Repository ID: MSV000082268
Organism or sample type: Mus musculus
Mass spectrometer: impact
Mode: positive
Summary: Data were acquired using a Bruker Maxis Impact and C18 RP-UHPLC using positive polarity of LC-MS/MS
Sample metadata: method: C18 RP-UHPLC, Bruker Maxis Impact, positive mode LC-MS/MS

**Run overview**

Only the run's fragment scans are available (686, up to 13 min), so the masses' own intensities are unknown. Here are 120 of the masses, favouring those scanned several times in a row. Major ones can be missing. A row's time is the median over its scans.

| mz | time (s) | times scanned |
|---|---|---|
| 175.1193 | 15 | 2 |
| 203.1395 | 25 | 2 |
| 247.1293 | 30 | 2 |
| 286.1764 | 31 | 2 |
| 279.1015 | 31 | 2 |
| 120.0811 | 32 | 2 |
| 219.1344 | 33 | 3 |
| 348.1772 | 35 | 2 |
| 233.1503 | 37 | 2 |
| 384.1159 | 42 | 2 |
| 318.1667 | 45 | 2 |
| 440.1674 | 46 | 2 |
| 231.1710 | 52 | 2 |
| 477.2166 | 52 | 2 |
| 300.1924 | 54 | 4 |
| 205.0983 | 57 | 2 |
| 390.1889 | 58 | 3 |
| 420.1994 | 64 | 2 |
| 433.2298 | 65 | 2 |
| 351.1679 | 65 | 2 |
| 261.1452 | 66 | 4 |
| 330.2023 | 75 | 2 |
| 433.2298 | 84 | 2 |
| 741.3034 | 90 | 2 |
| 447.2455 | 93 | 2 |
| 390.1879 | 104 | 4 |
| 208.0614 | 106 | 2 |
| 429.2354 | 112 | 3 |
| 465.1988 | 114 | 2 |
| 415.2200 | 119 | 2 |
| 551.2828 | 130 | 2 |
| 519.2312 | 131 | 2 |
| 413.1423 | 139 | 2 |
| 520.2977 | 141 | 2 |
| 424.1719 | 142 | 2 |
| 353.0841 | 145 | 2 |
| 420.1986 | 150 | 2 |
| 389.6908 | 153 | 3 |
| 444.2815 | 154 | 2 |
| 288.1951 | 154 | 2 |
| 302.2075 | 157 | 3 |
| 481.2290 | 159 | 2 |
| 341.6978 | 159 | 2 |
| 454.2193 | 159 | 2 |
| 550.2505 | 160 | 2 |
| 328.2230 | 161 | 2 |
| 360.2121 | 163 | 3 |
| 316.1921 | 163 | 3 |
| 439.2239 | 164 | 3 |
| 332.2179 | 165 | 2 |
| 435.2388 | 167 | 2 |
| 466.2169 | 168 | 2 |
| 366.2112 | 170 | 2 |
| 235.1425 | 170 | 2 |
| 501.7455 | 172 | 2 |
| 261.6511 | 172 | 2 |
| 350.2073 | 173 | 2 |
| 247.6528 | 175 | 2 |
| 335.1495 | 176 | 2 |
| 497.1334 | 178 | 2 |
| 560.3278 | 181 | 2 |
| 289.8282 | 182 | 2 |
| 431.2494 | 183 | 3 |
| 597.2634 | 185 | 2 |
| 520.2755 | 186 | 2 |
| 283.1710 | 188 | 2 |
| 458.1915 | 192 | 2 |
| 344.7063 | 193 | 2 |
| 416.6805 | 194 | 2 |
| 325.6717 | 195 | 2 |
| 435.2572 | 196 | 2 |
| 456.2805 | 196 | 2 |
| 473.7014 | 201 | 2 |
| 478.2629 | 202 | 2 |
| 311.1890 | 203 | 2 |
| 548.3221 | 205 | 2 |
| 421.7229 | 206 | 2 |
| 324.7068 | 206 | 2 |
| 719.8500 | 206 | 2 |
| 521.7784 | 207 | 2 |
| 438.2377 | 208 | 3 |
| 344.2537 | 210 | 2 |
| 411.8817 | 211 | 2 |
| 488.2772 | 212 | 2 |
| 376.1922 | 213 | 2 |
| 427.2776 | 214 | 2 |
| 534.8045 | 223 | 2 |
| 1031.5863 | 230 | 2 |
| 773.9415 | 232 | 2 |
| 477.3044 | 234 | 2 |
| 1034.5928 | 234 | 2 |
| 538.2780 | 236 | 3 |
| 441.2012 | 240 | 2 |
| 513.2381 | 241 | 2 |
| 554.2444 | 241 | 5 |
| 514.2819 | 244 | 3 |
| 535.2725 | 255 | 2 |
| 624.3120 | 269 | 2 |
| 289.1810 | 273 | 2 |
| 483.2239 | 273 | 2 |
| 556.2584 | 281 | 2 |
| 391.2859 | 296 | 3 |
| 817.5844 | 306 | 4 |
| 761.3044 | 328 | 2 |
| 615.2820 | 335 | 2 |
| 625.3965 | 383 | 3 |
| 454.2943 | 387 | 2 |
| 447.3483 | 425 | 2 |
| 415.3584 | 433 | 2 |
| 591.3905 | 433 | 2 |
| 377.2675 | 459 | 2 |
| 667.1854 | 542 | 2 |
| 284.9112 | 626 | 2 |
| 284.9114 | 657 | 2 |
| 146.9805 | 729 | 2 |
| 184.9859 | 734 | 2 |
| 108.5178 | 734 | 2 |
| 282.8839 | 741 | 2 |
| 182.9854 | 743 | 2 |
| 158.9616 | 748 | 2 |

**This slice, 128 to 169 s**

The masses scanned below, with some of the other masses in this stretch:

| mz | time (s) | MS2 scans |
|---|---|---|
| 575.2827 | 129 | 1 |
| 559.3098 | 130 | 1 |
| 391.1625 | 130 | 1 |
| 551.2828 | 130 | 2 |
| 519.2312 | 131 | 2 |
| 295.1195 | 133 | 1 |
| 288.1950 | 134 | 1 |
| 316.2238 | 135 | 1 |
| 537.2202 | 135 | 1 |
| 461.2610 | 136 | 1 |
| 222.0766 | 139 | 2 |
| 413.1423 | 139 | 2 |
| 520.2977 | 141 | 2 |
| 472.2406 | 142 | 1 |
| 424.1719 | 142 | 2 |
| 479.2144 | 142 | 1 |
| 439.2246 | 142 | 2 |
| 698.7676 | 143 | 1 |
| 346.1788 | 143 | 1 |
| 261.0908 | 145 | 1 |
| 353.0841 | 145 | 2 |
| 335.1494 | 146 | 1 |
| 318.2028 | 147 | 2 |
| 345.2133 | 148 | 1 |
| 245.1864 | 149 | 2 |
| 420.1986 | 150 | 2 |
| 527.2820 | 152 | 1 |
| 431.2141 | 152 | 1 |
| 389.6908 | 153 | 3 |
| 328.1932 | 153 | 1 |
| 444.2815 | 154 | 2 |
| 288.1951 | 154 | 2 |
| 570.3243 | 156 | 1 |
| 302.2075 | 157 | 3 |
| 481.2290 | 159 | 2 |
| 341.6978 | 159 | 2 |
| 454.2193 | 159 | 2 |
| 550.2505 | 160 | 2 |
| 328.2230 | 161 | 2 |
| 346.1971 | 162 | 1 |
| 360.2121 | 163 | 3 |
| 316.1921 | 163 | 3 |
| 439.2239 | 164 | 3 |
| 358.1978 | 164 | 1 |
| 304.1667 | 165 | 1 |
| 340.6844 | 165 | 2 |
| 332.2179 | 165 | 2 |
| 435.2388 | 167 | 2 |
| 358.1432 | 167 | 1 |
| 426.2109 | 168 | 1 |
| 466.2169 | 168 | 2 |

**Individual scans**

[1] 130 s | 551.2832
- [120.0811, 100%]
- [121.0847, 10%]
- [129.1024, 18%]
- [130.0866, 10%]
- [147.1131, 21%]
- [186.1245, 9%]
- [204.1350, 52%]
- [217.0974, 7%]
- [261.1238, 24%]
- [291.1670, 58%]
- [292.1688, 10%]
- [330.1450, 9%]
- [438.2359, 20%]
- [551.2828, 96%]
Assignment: Likely formula C25H38N6O8 ([M+H]+, ion C25H39N6O8+).
Peak assignments: 130.0866: C6H12NO2+; 147.1131: C6H15N2O2+; 186.1245: C8H16N3O2+; 204.1350: C8H18N3O3+; 217.0974: C12H13N2O2+; 261.1238: C14H17N2O3+; 291.1670: C11H23N4O5+; 330.1450: C17H20N3O4+; 438.2359: C20H32N5O6+; 551.2828: precursor
Ranked candidates for C25H38N6O8 [M+H]+: 0.23 CC(=O)NC(C)C(=O)NC(Cc1ccccc1)C(=O)NC(CO)C(=O)NCC(=O)NC(CCCCN)C(=O)O (in silico); 0.77 not listed

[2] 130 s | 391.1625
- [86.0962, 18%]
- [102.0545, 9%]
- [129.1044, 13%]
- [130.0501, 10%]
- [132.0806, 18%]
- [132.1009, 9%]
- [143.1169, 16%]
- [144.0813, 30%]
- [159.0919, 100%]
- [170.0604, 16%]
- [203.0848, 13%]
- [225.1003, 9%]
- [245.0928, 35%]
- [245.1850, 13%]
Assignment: Likely formula C18H22N4O6 ([M+H]+, ion C18H23N4O6+).
Peak assignments: 86.0962: C5H12N+; 102.0545: C4H8NO2+; 130.0501: C5H8NO3+; 132.0806: C9H10N+; 144.0813: C10H10N+; 159.0919: C10H11N2+; 170.0604: C11H8NO+; 203.0848: C16H11+; 245.0928: C13H13N2O3+

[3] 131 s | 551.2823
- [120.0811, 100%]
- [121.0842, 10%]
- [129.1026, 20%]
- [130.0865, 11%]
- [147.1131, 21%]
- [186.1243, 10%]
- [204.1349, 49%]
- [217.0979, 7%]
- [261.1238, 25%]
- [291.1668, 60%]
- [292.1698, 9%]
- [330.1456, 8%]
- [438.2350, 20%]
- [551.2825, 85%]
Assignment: Likely formula C25H38N6O8 ([M+H]+, ion C25H39N6O8+). Class: Polypeptides.
Peak assignments: 130.0865: C6H12NO2+; 147.1131: C6H15N2O2+; 186.1243: C8H16N3O2+; 204.1349: C8H18N3O3+; 217.0979: C12H13N2O2+; 261.1238: C14H17N2O3+; 291.1668: C11H23N4O5+; 330.1456: C17H20N3O4+; 438.2350: C20H32N5O6+; 551.2825: precursor
Ranked candidates for C25H38N6O8 [M+H]+: 0.23 CC(=O)NC(C)C(=O)NC(Cc1ccccc1)C(=O)NC(CO)C(=O)NCC(=O)NC(CCCCN)C(=O)O (in silico); 0.77 not listed

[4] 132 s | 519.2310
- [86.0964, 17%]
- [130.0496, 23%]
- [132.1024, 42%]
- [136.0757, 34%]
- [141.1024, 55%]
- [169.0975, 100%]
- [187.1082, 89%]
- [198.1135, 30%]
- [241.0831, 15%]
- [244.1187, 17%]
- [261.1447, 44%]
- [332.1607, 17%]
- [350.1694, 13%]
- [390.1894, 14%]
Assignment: Precursor loses C5H7NO3 to 390.1894. Small ions: 130.0496 C5H8NO3+, 86.0964 C5H12N+. Formula: undetermined. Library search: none.

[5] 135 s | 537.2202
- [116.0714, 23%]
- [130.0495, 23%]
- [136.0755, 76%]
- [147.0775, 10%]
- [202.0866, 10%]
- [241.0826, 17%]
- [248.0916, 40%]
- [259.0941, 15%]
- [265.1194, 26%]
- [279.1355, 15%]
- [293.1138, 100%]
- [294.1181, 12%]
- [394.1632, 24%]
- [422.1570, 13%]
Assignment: Likely formula C24H32N4O10 ([M+H]+, ion C24H33N4O10+).
Peak assignments: 116.0714: C5H10NO2+; 130.0495: C5H8NO3+; 136.0755: C8H10NO+; 147.0775: C5H11N2O3+; 202.0866: C12H12NO2+; 241.0826: C10H13N2O5+; 248.0916: C13H14NO4+; 259.0941: C10H15N2O6+; 265.1194: C13H17N2O4+; 279.1355: C14H19N2O4+; 293.1138: C14H17N2O5+; 422.1570: C19H24N3O8+
Ranked candidates for C24H32N4O10 [M+H]+: 0.06 NC(Cc1ccc(O)cc1)C(=O)NC(CCC(=O)O)C(=O)NC(CCC(=O)O)C(=O)N1CCCC1C(=O)O (in silico); 0.03 NC(CCC(=O)O)C(=O)NC(Cc1ccc(O)cc1)C(=O)NC(CCC(=O)O)C(=O)N1CCCC1C(=O)O (in silico); 0.03 NC(CCC(=O)NC(CCC(=O)O)C(=O)NC(Cc1ccc(O)cc1)C(=O)N1CCCC1C(=O)O)C(=O)O (in silico); 0.88 not listed

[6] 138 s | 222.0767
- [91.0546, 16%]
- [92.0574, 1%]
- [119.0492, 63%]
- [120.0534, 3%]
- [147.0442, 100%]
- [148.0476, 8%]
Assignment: Ion formula C11H12NO4+; adduct and structure open.
Peak assignments: 91.0546: C7H7+; 119.0492: C8H7O+; 147.0442: C9H7O2+ (loss of C2H5NO2)

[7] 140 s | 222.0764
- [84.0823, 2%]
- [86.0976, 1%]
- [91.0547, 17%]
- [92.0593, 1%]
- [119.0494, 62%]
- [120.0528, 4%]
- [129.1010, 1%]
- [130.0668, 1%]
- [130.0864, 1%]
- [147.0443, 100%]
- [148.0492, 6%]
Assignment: Ion formula C11H12NO4+; adduct and structure open.
Peak assignments: 91.0547: C7H7+; 119.0494: C8H7O+; 147.0443: C9H7O2+ (loss of C2H5NO2)

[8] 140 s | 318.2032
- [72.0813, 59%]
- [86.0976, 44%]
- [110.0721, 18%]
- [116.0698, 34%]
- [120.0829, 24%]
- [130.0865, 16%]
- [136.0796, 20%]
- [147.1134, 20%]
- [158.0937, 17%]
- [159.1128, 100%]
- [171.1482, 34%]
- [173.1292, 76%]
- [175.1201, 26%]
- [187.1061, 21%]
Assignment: Likely formula C14H27N3O5 ([M+H]+, ion C14H28N3O5+). Class: Carboxylic acids and derivatives.
Peak assignments: 72.0813: C4H10N+; 86.0976: C5H12N+; 110.0721: C5H8N3+; 130.0865: C6H12NO2+; 147.1134: C6H15N2O2+; 158.0937: C6H12N3O2+; 159.1128: C7H15N2O2+; 173.1292: C8H17N2O2+
Ranked candidates for C14H27N3O5 [M+H]+: 0.08 Ser-Val-Leu, CC(C)CC(NC(=O)C(NC(=O)C(N)CO)C(C)C)C(=O)O; 0.05 Ser-Val-Ile, CCC(C)C(NC(=O)C(NC(=O)C(N)CO)C(C)C)C(=O)O; 0.03 Ser-Leu-Val, CC(C)CC(NC(=O)C(N)CO)C(=O)NC(C(=O)O)C(C)C; 0.84 not listed

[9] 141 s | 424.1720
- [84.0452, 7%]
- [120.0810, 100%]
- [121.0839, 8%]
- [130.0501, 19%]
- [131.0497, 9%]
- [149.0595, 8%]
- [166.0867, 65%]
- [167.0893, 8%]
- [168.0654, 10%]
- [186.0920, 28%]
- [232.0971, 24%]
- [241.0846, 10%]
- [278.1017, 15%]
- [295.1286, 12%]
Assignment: Likely formula C19H25N3O8 ([M+H]+, ion C19H26N3O8+). Class: Carboxylic acids and derivatives.
Peak assignments: 84.0452: C4H6NO+; 130.0501: C5H8NO3+; 131.0497: C9H7O+; 149.0595: C9H9O2+; 166.0867: C9H12NO2+; 168.0654: C8H10NO3+; 186.0920: C12H12NO+; 232.0971: C13H14NO3+; 278.1017: C14H16NO5+; 295.1286: C14H19N2O5+
Ranked candidates for C19H25N3O8 [M+H]+: 0.17 NC(CCC(=O)NC(CCC(=O)NC(Cc1ccccc1)C(=O)O)C(=O)O)C(=O)O (in silico); 0.03 NC(CCC(=O)NC(CCC(=O)O)C(=O)NC(Cc1ccccc1)C(=O)O)C(=O)O (in silico); 0.80 not listed

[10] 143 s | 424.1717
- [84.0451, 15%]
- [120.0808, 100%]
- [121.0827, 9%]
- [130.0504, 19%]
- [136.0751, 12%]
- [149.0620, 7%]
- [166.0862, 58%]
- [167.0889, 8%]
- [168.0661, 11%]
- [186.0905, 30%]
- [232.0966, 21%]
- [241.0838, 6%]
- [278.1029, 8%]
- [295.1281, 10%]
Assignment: Likely formula C19H25N3O8 ([M+H]+, ion C19H26N3O8+).
Peak assignments: 84.0451: C4H6NO+; 130.0504: C5H8NO3+; 136.0751: C8H10NO+; 166.0862: C9H12NO2+; 168.0661: C8H10NO3+; 232.0966: C13H14NO3+; 241.0838: C10H13N2O5+; 278.1029: C14H16NO5+; 295.1281: C14H19N2O5+
Ranked candidates for C19H25N3O8 [M+H]+: 0.17 NC(CCC(=O)NC(CCC(=O)NC(Cc1ccccc1)C(=O)O)C(=O)O)C(=O)O (in silico); 0.03 NC(CCC(=O)NC(CCC(=O)O)C(=O)NC(Cc1ccccc1)C(=O)O)C(=O)O (in silico); 0.80 not listed

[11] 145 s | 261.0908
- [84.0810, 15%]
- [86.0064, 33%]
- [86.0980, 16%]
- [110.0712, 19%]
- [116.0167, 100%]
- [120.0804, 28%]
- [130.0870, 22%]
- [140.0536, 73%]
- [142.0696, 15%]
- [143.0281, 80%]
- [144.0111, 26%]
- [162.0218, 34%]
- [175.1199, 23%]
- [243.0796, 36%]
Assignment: Likely formula C10H16N2O4S ([M+H]+, ion C10H17N2O4S+).
Peak assignments: 84.0810: C5H10N+; 86.0064: C3H4NS+; 116.0167: C4H6NOS+; 130.0870: C6H12NO2+; 140.0536: C7H10NS+; 142.0696: C7H12NS+; 143.0281: C5H7N2OS+; 144.0111: C5H6NO2S+; 162.0218: C5H8NO3S+ (loss of C5H9NO); 243.0796: C10H15N2O3S+ (loss of H2O)

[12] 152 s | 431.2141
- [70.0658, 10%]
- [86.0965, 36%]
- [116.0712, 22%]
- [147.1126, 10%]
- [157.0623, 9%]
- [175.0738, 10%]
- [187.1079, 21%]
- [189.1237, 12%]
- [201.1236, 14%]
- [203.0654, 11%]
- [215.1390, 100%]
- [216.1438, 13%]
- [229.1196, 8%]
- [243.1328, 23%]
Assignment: Tentative composition C18H31N4O8+. This spectrum alone may not be enough to confirm it.
Peak assignments: 70.0658: C4H8N+; 86.0965: C5H12N+; 116.0712: C5H10NO2+; 147.1126: C6H15N2O2+; 187.1079: C8H15N2O3+; 189.1237: C8H17N2O3+; 201.1236: C9H17N2O3+; 203.0654: C7H11N2O5+; 215.1390: C10H19N2O3+; 229.1196: C10H17N2O4+

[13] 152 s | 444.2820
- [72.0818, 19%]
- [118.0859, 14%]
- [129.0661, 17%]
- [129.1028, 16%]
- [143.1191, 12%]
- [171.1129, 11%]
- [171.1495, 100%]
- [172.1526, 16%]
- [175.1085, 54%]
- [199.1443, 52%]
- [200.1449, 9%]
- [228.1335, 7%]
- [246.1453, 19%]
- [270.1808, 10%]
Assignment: Likely formula C20H37N5O6 ([M+H]+, ion C20H38N5O6+). Class: Polypeptides.
Peak assignments: 72.0818: C4H10N+; 118.0859: C5H12NO2+; 129.0661: C5H9N2O2+; 143.1191: C7H15N2O+; 171.1129: C8H15N2O2+; 171.1495: C9H19N2O+; 175.1085: C7H15N2O3+; 199.1443: C10H19N2O2+; 228.1335: C10H18N3O3+; 246.1453: C10H20N3O4+; 270.1808: C13H24N3O3+
Ranked candidates for C20H37N5O6 [M+H]+: 0.21 CC(NC(=O)C(NC(=O)C(N)C(C)C)C(C)C)C(=O)NCC(=O)NC(C(=O)O)C(C)C (in silico); 0.79 not listed

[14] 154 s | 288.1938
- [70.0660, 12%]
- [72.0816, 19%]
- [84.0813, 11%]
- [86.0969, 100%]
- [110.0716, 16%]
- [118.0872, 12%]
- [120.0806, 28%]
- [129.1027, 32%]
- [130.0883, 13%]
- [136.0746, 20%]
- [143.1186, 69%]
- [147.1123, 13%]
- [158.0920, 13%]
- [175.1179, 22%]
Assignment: Tentative composition C13H26N3O4+.
Peak assignments: 70.0660: C4H8N+; 72.0816: C4H10N+; 84.0813: C5H10N+; 86.0969: C5H12N+; 110.0716: C5H8N3+; 118.0872: C5H12NO2+; 143.1186: C7H15N2O+; 147.1123: C6H15N2O2+; 158.0920: C6H12N3O2+

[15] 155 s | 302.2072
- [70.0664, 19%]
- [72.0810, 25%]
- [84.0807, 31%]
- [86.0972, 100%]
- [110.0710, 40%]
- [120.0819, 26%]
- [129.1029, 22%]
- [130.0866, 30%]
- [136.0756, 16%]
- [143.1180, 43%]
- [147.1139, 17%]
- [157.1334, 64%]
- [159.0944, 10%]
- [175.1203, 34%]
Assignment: Likely formula C14H27N3O4 ([M+H]+, ion C14H28N3O4+).
Peak assignments: 70.0664: C4H8N+; 72.0810: C4H10N+; 84.0807: C5H10N+; 86.0972: C5H12N+; 110.0710: C5H8N3+; 130.0866: C6H12NO2+; 136.0756: C8H10NO+; 143.1180: C7H15N2O+; 147.1139: C6H15N2O2+; 157.1334: C8H17N2O+
Ranked candidates for C14H27N3O4 [M+H]+: 0.12 Ala-Leu-Val, CC(C)CC(NC(=O)C(C)N)C(=O)NC(C(=O)O)C(C)C; 0.11 Ala-Ile-Val, CCC(C)C(NC(=O)C(C)N)C(=O)NC(C(=O)O)C(C)C; 0.03 Leu-Ala-Val, CC(C)CC(N)C(=O)NC(C)C(=O)NC(C(=O)O)C(C)C; 0.74 not listed

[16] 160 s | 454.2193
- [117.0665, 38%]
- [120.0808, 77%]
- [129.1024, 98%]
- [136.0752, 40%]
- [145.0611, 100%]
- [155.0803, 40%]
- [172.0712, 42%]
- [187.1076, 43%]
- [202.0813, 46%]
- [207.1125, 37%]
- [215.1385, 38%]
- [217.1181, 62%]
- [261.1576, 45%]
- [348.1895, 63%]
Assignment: Small ions: 172.0712 C6H10N3O3+, 145.0611 C5H9N2O3+. Formula: undetermined. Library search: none.

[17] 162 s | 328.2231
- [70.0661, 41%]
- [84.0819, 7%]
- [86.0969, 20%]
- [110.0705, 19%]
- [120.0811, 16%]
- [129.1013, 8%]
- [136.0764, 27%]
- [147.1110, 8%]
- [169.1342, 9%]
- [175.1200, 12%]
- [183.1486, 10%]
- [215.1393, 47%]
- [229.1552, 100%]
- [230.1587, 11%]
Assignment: [M+H]+ of C16H29N3O4; a weak lead is CCC(C)C(NC(=O)C1CCCN1C(=O)C(N)C(C)C)C(=O)O or something close to it.
Peak assignments: 70.0661: C4H8N+; 84.0819: C5H10N+; 86.0969: C5H12N+; 110.0705: C5H8N3+; 136.0764: C8H10NO+; 169.1342: C9H17N2O+; 183.1486: C10H19N2O+; 215.1393: C10H19N2O3+; 229.1552: C11H21N2O3+ (loss of C5H9NO)
Ranked candidates for C16H29N3O4 [M+H]+: 0.32 CCC(C)C(NC(=O)C1CCCN1C(=O)C(N)C(C)C)C(=O)O; 0.21 Diprotin B, CC(C)CC(NC(=O)C1CCCN1C(=O)C(N)C(C)C)C(=O)O; 0.04 Ile-Pro-Val, CCC(C)C(N)C(=O)N1CCCC1C(=O)NC(C(=O)O)C(C)C; 0.43 not listed

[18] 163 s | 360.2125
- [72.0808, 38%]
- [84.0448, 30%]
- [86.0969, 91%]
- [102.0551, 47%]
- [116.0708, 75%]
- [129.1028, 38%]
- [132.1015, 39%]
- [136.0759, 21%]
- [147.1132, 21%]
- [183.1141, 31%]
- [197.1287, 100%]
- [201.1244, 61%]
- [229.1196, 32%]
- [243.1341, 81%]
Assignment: Likely formula C16H29N3O6 ([M+H]+, ion C16H30N3O6+).
Peak assignments: 72.0808: C4H10N+; 84.0448: C4H6NO+; 86.0969: C5H12N+; 102.0551: C4H8NO2+; 116.0708: C5H10NO2+; 132.1015: C6H14NO2+; 136.0759: C8H10NO+; 147.1132: C6H15N2O2+; 183.1141: C9H15N2O2+; 197.1287: C10H17N2O2+; 201.1244: C9H17N2O3+; 229.1196: C10H17N2O4+; 243.1341: C11H19N2O4+
Ranked candidates for C16H29N3O6 [M+H]+: 0.11 Val-Glu-Leu, CC(C)CC(NC(=O)C(CCC(=O)O)NC(=O)C(N)C(C)C)C(=O)O; 0.06 Glu-Leu-Val, CC(C)CC(NC(=O)C(N)CCC(=O)O)C(=O)NC(C(=O)O)C(C)C; 0.06 Val-Glu-Ile, CCC(C)C(NC(=O)C(CCC(=O)O)NC(=O)C(N)C(C)C)C(=O)O; 0.04 Glu-Val-Leu, CC(C)CC(NC(=O)C(NC(=O)C(N)CCC(=O)O)C(C)C)C(=O)O; 0.03 Glu-Ile-Val, CCC(C)C(NC(=O)C(N)CCC(=O)O)C(=O)NC(C(=O)O)C(C)C; 0.70 not listed

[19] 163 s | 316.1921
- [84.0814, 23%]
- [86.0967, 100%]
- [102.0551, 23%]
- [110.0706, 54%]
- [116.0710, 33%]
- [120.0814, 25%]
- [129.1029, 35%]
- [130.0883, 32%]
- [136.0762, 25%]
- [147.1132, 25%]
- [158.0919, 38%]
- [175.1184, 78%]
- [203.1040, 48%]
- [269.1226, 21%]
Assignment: Small ions: 116.0710 C5H10NO2+, 102.0551 C4H8NO2+, 86.0967 C5H12N+, 84.0814 C5H10N+. Formula: undetermined. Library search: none.

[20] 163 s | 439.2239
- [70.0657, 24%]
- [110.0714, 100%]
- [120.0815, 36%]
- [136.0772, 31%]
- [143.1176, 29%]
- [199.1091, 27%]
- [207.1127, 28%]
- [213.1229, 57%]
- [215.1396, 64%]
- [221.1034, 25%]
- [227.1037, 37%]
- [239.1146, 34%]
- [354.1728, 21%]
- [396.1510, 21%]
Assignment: Small ions: 70.0657 C4H8N+. Formula: undetermined. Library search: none.

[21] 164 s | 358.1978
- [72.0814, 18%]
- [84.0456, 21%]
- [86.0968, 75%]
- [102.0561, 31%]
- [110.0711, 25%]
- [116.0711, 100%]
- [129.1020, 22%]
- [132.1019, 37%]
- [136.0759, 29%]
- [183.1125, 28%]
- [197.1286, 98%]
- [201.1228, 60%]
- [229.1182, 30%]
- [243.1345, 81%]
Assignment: Likely formula C16H27N3O6 ([M+H]+, ion C16H28N3O6+).
Peak assignments: 72.0814: C4H10N+; 84.0456: C4H6NO+; 86.0968: C5H12N+; 102.0561: C4H8NO2+; 110.0711: C5H8N3+; 116.0711: C5H10NO2+; 132.1019: C6H14NO2+; 136.0759: C8H10NO+; 183.1125: C9H15N2O2+; 197.1286: C10H17N2O2+; 201.1228: C9H17N2O3+; 229.1182: C10H17N2O4+; 243.1345: C11H19N2O4+
Ranked candidates for C16H27N3O6 [M+H]+: 0.10 Glu-Ile-Pro, CCC(C)C(NC(=O)C(N)CCC(=O)O)C(=O)N1CCCC1C(=O)O; 0.07 Glu-Leu-Pro, CC(C)CC(NC(=O)C(N)CCC(=O)O)C(=O)N1CCCC1C(=O)O; 0.83 not listed

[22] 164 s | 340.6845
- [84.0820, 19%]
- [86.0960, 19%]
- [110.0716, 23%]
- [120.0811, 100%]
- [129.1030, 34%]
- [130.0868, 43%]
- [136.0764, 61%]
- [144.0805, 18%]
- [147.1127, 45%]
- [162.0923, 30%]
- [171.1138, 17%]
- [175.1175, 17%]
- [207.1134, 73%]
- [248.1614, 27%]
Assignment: Small ions: 136.0764 C8H10NO+, 86.0960 C5H12N+, 84.0820 C5H10N+. Formula: undetermined. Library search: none.

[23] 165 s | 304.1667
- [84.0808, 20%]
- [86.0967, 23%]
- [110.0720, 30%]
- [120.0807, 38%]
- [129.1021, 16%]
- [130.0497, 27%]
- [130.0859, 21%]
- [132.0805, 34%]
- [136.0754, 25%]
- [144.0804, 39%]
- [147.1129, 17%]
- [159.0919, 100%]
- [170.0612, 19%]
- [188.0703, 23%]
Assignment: [M+H]+ of C16H21N3O3; a weak lead is tryptophylvaline, CC(C)C(NC(=O)C(N)Cc1c[nH]c2ccccc12)C(=O)O or something close to it. Class: Carboxylic acids and derivatives.
Peak assignments: 84.0808: C5H10N+; 86.0967: C5H12N+; 110.0720: C5H8N3+; 130.0497: C5H8NO3+; 130.0859: C6H12NO2+; 132.0805: C9H10N+; 136.0754: C8H10NO+; 144.0804: C10H10N+; 147.1129: C6H15N2O2+; 159.0919: C10H11N2+; 170.0612: C11H8NO+; 188.0703: C11H10NO2+

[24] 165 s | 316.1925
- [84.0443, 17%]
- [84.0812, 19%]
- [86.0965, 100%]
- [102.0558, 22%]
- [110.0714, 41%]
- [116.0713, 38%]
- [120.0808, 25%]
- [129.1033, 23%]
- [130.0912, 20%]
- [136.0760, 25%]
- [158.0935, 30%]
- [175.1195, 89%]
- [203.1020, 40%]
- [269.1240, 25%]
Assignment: Small ions: 116.0713 C5H10NO2+, 102.0558 C4H8NO2+, 86.0965 C5H12N+, 84.0812 C5H10N+, 84.0443 C4H6NO+. Formula: undetermined. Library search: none.

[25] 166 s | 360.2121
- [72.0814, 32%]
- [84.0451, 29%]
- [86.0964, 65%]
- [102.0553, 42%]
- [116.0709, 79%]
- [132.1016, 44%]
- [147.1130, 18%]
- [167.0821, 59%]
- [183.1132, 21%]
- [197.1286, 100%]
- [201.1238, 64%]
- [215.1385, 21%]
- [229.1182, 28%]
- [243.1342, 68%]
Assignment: Likely formula C16H29N3O6 ([M+H]+, ion C16H30N3O6+).
Peak assignments: 72.0814: C4H10N+; 84.0451: C4H6NO+; 86.0964: C5H12N+; 102.0553: C4H8NO2+; 116.0709: C5H10NO2+; 132.1016: C6H14NO2+; 147.1130: C6H15N2O2+; 167.0821: C8H11N2O2+; 183.1132: C9H15N2O2+; 197.1286: C10H17N2O2+; 201.1238: C9H17N2O3+; 215.1385: C10H19N2O3+; 229.1182: C10H17N2O4+; 243.1342: C11H19N2O4+
Ranked candidates for C16H29N3O6 [M+H]+: 0.11 Val-Glu-Leu, CC(C)CC(NC(=O)C(CCC(=O)O)NC(=O)C(N)C(C)C)C(=O)O; 0.06 Glu-Leu-Val, CC(C)CC(NC(=O)C(N)CCC(=O)O)C(=O)NC(C(=O)O)C(C)C; 0.06 Val-Glu-Ile, CCC(C)C(NC(=O)C(CCC(=O)O)NC(=O)C(N)C(C)C)C(=O)O; 0.04 Glu-Val-Leu, CC(C)CC(NC(=O)C(NC(=O)C(N)CCC(=O)O)C(C)C)C(=O)O; 0.03 Glu-Ile-Val, CCC(C)C(NC(=O)C(N)CCC(=O)O)C(=O)NC(C(=O)O)C(C)C; 0.70 not listed

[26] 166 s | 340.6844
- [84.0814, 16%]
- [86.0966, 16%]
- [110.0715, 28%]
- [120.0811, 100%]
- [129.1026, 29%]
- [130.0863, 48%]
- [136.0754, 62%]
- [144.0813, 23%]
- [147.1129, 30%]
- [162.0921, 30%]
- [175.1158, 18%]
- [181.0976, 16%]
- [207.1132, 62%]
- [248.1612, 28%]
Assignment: Small ions: 86.0966 C5H12N+, 84.0814 C5H10N+. Formula: undetermined. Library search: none.

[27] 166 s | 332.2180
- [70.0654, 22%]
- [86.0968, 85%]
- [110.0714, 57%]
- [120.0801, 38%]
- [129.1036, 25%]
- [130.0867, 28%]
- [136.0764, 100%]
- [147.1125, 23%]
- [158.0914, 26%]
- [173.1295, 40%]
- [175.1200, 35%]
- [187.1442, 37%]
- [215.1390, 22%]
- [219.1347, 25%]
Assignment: Tentative composition C15H30N3O5+.
Peak assignments: 70.0654: C4H8N+; 86.0968: C5H12N+; 110.0714: C5H8N3+; 130.0867: C6H12NO2+; 136.0764: C8H10NO+; 147.1125: C6H15N2O2+; 173.1295: C8H17N2O2+; 187.1442: C9H19N2O2+; 215.1390: C10H19N2O3+; 219.1347: C9H19N2O4+
Ranked candidates for C15H29N3O5 [M+H]+: 0.21 Ser-Ile-Ile, CCC(C)C(NC(=O)C(NC(=O)C(N)CO)C(C)CC)C(=O)O; 0.05 Ile-Ser-Ile, CCC(C)C(N)C(=O)NC(CO)C(=O)NC(C(=O)O)C(C)CC; 0.03 Leu-Thr-Val, CC(C)CC(N)C(=O)NC(C(=O)NC(C(=O)O)C(C)C)C(C)O; 0.71 not listed

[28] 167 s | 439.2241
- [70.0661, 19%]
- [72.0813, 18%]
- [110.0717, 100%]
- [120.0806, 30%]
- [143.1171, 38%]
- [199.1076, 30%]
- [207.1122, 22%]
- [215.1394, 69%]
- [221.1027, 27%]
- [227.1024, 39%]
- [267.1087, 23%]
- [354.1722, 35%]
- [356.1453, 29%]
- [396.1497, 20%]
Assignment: Small ions: 72.0813 C4H10N+, 70.0661 C4H8N+. Formula: undetermined. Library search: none.

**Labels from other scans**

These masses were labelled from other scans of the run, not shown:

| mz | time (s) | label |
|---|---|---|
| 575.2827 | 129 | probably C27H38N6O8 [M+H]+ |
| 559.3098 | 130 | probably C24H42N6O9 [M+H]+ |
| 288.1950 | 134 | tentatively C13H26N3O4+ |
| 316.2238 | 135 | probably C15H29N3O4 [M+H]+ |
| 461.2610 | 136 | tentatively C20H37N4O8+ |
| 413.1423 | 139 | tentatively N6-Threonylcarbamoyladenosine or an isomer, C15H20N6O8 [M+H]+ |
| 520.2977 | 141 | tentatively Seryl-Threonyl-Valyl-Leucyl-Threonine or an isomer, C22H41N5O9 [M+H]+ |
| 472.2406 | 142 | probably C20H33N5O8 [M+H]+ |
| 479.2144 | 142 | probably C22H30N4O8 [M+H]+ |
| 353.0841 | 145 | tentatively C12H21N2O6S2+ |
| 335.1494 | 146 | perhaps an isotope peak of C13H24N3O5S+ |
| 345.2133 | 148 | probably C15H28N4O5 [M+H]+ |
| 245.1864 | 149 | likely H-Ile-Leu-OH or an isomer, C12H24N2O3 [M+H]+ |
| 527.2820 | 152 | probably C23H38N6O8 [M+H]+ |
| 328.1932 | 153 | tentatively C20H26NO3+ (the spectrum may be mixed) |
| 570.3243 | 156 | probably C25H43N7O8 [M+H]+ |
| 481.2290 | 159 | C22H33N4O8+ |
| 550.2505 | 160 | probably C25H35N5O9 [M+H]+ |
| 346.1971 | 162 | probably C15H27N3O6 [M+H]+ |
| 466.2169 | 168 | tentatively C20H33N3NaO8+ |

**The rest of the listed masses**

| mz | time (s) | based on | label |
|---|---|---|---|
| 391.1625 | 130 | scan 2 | probably C18H22N4O6 [M+H]+ |
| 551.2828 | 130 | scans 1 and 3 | probably C25H38N6O8 [M+H]+ |
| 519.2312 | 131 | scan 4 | not assigned |
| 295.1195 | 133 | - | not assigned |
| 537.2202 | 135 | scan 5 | probably C24H32N4O10 [M+H]+ |
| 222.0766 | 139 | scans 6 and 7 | C11H12NO4+ |
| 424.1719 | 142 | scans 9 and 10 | probably C19H25N3O8 [M+H]+ |
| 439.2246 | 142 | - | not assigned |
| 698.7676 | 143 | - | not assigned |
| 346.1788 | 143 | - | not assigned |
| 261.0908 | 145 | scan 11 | probably C10H16N2O4S [M+H]+ |
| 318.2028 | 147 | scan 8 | probably C14H27N3O5 [M+H]+ |
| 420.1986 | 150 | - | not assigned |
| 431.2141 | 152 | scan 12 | tentatively C18H31N4O8+ |
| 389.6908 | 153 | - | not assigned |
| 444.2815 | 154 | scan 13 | probably C20H37N5O6 [M+H]+ |
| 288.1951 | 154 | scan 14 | tentatively C13H26N3O4+ |
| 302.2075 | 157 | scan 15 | probably C14H27N3O4 [M+H]+ |
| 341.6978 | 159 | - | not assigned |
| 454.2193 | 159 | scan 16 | not assigned |
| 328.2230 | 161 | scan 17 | tentatively CCC(C)C(NC(=O)C1CCCN1C(=O)C(N)C(C)C)C(=O)O or an isomer, C16H29N3O4 [M+H]+ |
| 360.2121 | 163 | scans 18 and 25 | probably C16H29N3O6 [M+H]+ |
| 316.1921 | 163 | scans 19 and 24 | not assigned |
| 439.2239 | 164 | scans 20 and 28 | not assigned |
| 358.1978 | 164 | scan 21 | probably C16H27N3O6 [M+H]+ |
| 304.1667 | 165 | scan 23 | tentatively tryptophylvaline or an isomer, C16H21N3O3 [M+H]+ |
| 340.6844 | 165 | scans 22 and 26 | not assigned |
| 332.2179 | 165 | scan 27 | tentatively C15H30N3O5+ |
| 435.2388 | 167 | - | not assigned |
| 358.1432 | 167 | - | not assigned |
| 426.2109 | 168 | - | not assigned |